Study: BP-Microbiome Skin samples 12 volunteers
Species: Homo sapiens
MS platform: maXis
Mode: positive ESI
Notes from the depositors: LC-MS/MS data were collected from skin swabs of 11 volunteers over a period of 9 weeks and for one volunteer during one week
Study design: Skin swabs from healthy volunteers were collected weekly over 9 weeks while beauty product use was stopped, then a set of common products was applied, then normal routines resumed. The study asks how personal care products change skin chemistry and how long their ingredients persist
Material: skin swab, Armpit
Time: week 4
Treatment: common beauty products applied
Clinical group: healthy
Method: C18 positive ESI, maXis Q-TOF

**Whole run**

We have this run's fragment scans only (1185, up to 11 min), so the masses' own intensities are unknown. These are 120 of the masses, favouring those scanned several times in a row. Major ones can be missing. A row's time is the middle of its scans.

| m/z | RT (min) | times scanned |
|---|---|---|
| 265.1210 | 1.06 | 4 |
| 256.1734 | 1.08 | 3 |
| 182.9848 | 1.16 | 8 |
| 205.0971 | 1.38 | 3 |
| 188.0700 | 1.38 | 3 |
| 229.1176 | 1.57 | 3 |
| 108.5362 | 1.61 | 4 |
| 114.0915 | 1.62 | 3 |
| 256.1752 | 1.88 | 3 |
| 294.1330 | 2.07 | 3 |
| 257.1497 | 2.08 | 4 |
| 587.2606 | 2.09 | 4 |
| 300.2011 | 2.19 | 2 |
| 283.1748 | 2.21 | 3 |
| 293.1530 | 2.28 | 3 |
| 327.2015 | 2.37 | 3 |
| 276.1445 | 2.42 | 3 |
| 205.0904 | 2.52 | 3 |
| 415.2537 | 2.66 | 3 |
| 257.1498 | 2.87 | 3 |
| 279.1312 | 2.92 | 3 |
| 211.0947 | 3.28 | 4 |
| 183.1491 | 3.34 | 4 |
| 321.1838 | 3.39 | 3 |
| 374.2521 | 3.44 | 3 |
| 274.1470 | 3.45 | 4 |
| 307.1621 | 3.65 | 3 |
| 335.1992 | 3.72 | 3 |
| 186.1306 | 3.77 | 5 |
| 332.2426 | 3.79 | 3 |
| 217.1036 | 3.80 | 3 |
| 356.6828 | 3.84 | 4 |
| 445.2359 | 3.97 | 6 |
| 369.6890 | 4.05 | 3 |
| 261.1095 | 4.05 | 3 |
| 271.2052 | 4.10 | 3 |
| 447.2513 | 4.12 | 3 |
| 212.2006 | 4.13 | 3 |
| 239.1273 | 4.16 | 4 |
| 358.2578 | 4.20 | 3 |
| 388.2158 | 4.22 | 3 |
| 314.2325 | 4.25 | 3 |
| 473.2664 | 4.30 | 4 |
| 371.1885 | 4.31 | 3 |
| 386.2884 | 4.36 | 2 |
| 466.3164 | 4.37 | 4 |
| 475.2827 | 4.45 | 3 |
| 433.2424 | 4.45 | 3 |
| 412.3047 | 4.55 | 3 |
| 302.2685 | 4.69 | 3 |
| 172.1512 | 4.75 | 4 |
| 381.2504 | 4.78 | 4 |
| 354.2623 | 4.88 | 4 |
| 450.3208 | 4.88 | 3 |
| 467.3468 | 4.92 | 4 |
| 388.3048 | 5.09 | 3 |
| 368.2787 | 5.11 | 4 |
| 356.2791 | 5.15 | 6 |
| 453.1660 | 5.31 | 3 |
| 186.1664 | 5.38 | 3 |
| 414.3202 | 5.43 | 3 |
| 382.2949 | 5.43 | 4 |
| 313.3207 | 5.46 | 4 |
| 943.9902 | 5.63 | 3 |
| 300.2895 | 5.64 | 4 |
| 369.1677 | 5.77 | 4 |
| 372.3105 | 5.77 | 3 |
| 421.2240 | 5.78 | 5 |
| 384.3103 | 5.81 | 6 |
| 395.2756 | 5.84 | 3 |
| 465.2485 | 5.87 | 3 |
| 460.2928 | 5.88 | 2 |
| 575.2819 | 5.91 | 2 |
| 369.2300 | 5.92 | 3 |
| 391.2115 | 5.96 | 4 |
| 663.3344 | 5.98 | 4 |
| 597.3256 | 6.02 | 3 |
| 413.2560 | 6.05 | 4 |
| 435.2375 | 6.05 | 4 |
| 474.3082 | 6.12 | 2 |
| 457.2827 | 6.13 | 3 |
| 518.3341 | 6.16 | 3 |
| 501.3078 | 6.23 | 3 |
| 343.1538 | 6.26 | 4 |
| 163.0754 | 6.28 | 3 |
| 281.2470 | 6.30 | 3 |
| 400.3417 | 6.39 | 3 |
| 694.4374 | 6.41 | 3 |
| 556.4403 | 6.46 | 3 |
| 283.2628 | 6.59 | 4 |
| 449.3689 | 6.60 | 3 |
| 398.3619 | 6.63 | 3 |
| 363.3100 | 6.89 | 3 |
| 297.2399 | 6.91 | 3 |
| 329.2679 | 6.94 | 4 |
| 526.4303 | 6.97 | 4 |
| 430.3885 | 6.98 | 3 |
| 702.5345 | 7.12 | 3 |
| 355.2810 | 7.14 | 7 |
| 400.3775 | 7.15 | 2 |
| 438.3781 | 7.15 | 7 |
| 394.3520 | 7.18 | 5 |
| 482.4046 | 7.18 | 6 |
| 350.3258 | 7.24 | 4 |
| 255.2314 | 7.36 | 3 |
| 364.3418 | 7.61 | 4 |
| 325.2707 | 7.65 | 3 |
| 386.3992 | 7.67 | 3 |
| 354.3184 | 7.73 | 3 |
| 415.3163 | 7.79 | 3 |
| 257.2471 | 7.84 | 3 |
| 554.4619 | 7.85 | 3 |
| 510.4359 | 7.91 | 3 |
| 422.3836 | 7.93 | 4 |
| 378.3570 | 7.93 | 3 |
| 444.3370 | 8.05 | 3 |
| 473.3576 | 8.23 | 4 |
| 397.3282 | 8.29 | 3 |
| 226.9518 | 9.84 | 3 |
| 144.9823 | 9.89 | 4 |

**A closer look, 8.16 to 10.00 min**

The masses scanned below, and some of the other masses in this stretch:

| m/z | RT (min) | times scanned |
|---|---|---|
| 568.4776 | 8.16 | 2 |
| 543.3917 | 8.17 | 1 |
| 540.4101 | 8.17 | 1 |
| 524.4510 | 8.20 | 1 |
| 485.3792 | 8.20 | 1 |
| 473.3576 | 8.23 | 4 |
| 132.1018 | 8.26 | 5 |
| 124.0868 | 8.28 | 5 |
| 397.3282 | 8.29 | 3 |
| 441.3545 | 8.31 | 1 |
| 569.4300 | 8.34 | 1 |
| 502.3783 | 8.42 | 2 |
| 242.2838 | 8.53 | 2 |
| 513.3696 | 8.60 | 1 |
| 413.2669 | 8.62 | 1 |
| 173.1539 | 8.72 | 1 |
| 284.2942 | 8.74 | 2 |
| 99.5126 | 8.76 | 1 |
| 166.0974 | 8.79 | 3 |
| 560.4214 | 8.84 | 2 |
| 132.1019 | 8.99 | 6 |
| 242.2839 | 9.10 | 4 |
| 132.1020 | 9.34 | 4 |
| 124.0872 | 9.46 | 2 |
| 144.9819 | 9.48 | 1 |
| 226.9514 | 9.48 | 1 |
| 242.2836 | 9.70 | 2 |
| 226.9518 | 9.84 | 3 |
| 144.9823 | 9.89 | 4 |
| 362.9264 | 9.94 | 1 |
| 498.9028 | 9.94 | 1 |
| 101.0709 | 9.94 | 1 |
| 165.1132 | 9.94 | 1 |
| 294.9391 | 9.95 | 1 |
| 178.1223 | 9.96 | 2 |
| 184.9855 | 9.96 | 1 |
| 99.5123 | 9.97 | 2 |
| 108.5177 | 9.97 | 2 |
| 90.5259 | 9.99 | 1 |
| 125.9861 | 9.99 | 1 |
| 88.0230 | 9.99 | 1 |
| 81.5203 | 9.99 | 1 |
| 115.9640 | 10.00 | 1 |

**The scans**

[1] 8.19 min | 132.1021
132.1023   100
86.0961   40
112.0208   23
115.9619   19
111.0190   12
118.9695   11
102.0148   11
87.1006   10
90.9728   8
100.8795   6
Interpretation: C6H14NO2+; most likely C6H13NO2 as [M+H]+. No structure assigned.

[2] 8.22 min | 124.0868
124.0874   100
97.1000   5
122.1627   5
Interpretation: Ion formula C6H10N3+; adduct and structure open. A better scan would help confirm this.

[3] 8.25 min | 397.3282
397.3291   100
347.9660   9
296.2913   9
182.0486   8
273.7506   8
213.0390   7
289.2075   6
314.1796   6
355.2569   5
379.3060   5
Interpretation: Best ion formula, uncertain: C24H45O4+. A better scan would help confirm this.

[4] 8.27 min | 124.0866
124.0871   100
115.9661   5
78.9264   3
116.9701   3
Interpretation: Ion formula C6H10N3+; adduct and structure open. A better scan would help confirm this.

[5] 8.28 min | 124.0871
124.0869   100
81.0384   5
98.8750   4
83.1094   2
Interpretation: Ion formula C6H10N3+; adduct and structure open. A better scan would help confirm this.

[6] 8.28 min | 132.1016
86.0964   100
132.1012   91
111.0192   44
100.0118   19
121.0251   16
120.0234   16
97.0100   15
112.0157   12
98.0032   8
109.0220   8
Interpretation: C6H14NO2+; most likely C6H13NO2 as [M+H]+. No structure assigned.

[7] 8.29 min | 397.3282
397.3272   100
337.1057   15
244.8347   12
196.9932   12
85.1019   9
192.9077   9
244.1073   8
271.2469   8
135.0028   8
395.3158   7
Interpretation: Best ion formula, uncertain: C24H45O4+. A better scan would help confirm this.

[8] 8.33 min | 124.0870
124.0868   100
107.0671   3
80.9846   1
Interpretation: Ion formula C6H10N3+; adduct and structure open. A better scan would help confirm this.

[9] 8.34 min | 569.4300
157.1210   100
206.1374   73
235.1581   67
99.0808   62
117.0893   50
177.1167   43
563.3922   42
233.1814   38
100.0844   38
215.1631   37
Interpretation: Unassigned.

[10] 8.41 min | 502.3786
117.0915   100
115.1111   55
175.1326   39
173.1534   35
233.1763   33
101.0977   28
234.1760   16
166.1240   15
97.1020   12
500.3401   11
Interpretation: Low-mass fragments fit 166.1240 C10H16NO+, 97.1020 C7H13+.

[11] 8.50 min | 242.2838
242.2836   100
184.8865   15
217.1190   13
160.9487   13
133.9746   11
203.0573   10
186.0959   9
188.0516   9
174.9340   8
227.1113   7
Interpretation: Best ion formula, uncertain: C16H36N+.

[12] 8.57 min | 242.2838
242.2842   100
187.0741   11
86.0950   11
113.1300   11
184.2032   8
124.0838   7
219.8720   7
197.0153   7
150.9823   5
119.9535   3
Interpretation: Best ion formula, uncertain: C16H36N+.

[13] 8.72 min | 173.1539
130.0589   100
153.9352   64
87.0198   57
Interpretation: Best ion formula, uncertain: C10H21O2+.

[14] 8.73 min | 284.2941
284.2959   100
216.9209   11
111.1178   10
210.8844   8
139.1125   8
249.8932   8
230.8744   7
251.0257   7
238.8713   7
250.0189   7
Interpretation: Best ion formula, uncertain: C18H38NO+.

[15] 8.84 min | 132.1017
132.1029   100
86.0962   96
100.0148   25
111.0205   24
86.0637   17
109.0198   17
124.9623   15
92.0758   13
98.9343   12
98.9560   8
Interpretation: C6H14NO2+; most likely C6H13NO2 as [M+H]+. No structure assigned.

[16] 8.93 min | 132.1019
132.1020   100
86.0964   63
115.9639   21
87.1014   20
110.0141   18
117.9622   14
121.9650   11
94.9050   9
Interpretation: C6H14NO2+; most likely C6H13NO2 as [M+H]+. No structure assigned.

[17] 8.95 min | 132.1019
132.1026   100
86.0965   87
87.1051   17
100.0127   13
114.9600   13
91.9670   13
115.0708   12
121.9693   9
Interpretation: C6H14NO2+; most likely C6H13NO2 as [M+H]+. No structure assigned. A better scan would help confirm this.
Possible structures for C6H13NO2 [M+H]+ (probability): Leucine, CC(C)CC(N)C(=O)O, p=23% | Isoleucine, CCC(C)C(N)C(=O)O, p=3% | something else, p=74%
Peak formulas, by exact mass: m/z 86.0965 C5H12N+ loss of CH2O2 | m/z 132.1026 C6H14NO2+ (precursor)

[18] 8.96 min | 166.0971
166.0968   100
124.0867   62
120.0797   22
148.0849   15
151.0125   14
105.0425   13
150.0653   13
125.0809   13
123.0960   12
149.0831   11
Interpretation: Ion formula C8H12N3O+; adduct and structure open. A better scan would help confirm this.

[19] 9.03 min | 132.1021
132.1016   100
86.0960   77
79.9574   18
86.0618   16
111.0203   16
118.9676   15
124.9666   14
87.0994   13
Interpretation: Ion formula C6H14NO2+; adduct and structure open. A better scan would help confirm this.

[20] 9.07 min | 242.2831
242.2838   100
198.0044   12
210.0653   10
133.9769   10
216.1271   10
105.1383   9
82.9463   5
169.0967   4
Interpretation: Best ion formula, uncertain: C16H36N+. A better scan would help confirm this.

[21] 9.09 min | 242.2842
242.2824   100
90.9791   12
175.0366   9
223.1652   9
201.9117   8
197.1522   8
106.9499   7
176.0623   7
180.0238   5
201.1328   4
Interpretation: Best ion formula, uncertain: C16H36N+.

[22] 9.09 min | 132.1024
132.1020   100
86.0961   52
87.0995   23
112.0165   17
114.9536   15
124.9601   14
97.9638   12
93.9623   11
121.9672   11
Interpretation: C6H14NO2+; most likely C6H13NO2 as [M+H]+. No structure assigned.

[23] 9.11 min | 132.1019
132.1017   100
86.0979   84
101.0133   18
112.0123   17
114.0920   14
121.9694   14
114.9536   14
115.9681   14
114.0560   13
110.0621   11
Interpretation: C6H14NO2+; most likely C6H13NO2 as [M+H]+. No structure assigned.

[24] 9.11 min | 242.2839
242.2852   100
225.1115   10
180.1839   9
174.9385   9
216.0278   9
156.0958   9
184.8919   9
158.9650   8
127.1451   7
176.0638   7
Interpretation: Best ion formula, uncertain: C16H36N+.

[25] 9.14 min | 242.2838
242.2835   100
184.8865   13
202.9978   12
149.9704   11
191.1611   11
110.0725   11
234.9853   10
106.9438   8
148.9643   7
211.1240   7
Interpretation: Best ion formula, uncertain: C16H36N+.

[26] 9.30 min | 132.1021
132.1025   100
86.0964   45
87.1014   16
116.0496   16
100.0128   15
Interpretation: C6H14NO2+; most likely C6H13NO2 as [M+H]+. No structure assigned.

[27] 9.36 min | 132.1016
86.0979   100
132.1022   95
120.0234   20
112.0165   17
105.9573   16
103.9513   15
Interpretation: Ion formula C6H14NO2+; adduct and structure open. A better scan would help confirm this.

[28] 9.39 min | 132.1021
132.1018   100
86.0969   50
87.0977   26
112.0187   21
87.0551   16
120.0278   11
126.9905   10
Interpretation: C6H14NO2+; most likely C6H13NO2 as [M+H]+. No structure assigned.

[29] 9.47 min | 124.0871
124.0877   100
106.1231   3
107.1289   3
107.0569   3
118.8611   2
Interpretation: Best ion formula, uncertain: C6H10N3+.

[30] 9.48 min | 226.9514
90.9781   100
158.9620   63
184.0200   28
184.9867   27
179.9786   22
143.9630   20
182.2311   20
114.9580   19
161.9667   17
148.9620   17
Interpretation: Reads as salt cluster ion. A better scan would help confirm this.

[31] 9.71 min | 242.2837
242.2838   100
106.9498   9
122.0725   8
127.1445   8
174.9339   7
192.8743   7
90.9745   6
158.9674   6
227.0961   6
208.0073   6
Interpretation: Best ion formula, uncertain: C16H36N+.

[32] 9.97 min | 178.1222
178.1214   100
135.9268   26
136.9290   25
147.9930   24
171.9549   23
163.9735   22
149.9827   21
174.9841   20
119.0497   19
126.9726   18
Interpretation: Best ion formula, uncertain: C11H16NO+. A better scan would help confirm this. Much of the strong signal is not assigned to this ion.

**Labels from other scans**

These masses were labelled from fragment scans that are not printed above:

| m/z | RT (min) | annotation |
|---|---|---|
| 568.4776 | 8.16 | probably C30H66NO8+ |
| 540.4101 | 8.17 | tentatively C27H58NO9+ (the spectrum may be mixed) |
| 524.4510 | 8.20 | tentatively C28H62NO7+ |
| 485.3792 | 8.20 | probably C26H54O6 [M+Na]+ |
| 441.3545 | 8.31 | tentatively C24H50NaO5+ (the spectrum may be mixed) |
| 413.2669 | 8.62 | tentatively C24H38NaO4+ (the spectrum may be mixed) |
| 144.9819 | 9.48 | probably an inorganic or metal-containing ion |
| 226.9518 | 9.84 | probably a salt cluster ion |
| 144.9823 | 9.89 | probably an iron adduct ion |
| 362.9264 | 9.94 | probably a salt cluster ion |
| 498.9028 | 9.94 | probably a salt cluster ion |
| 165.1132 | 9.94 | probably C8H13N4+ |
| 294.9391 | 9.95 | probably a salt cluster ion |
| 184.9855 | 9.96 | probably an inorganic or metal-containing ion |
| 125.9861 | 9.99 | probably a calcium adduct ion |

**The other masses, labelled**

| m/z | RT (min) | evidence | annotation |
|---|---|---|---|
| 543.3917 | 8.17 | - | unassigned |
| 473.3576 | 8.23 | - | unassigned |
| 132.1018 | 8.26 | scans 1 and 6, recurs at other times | probably C6H13NO2 [M+H]+ (perhaps background, or a peak's tail) |
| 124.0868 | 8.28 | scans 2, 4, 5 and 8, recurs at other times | probably C6H10N3+ (perhaps background, or a peak's tail) |
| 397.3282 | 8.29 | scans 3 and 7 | tentatively C24H45O4+ |
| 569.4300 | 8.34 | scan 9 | unassigned |
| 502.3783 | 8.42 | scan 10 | unassigned |
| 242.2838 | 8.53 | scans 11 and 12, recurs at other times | tentatively C16H36N+ (perhaps background, or a peak's tail) |
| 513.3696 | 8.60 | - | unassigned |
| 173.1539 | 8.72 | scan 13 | tentatively C10H21O2+ |
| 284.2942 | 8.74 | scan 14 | tentatively C18H38NO+ |
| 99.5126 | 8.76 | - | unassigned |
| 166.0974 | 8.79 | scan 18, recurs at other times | probably C8H12N3O+ (perhaps background, or a peak's tail) |
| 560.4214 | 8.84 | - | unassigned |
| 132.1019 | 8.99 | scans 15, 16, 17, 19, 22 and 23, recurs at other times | probably C6H13NO2 [M+H]+ (perhaps background, or a peak's tail) |
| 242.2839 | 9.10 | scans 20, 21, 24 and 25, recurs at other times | tentatively C16H36N+ (perhaps background, or a peak's tail) |
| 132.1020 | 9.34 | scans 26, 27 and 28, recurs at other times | probably C6H13NO2 [M+H]+ (perhaps background, or a peak's tail) |
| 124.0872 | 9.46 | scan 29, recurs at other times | tentatively C6H10N3+ (perhaps background, or a peak's tail) |
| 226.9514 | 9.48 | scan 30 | probably a salt cluster ion |
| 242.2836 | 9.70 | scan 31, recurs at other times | tentatively C16H36N+ (perhaps background, or a peak's tail) |
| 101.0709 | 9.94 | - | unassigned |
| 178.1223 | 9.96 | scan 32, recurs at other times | tentatively C11H16NO+ (the spectrum may be mixed) (perhaps background, or a peak's tail) |
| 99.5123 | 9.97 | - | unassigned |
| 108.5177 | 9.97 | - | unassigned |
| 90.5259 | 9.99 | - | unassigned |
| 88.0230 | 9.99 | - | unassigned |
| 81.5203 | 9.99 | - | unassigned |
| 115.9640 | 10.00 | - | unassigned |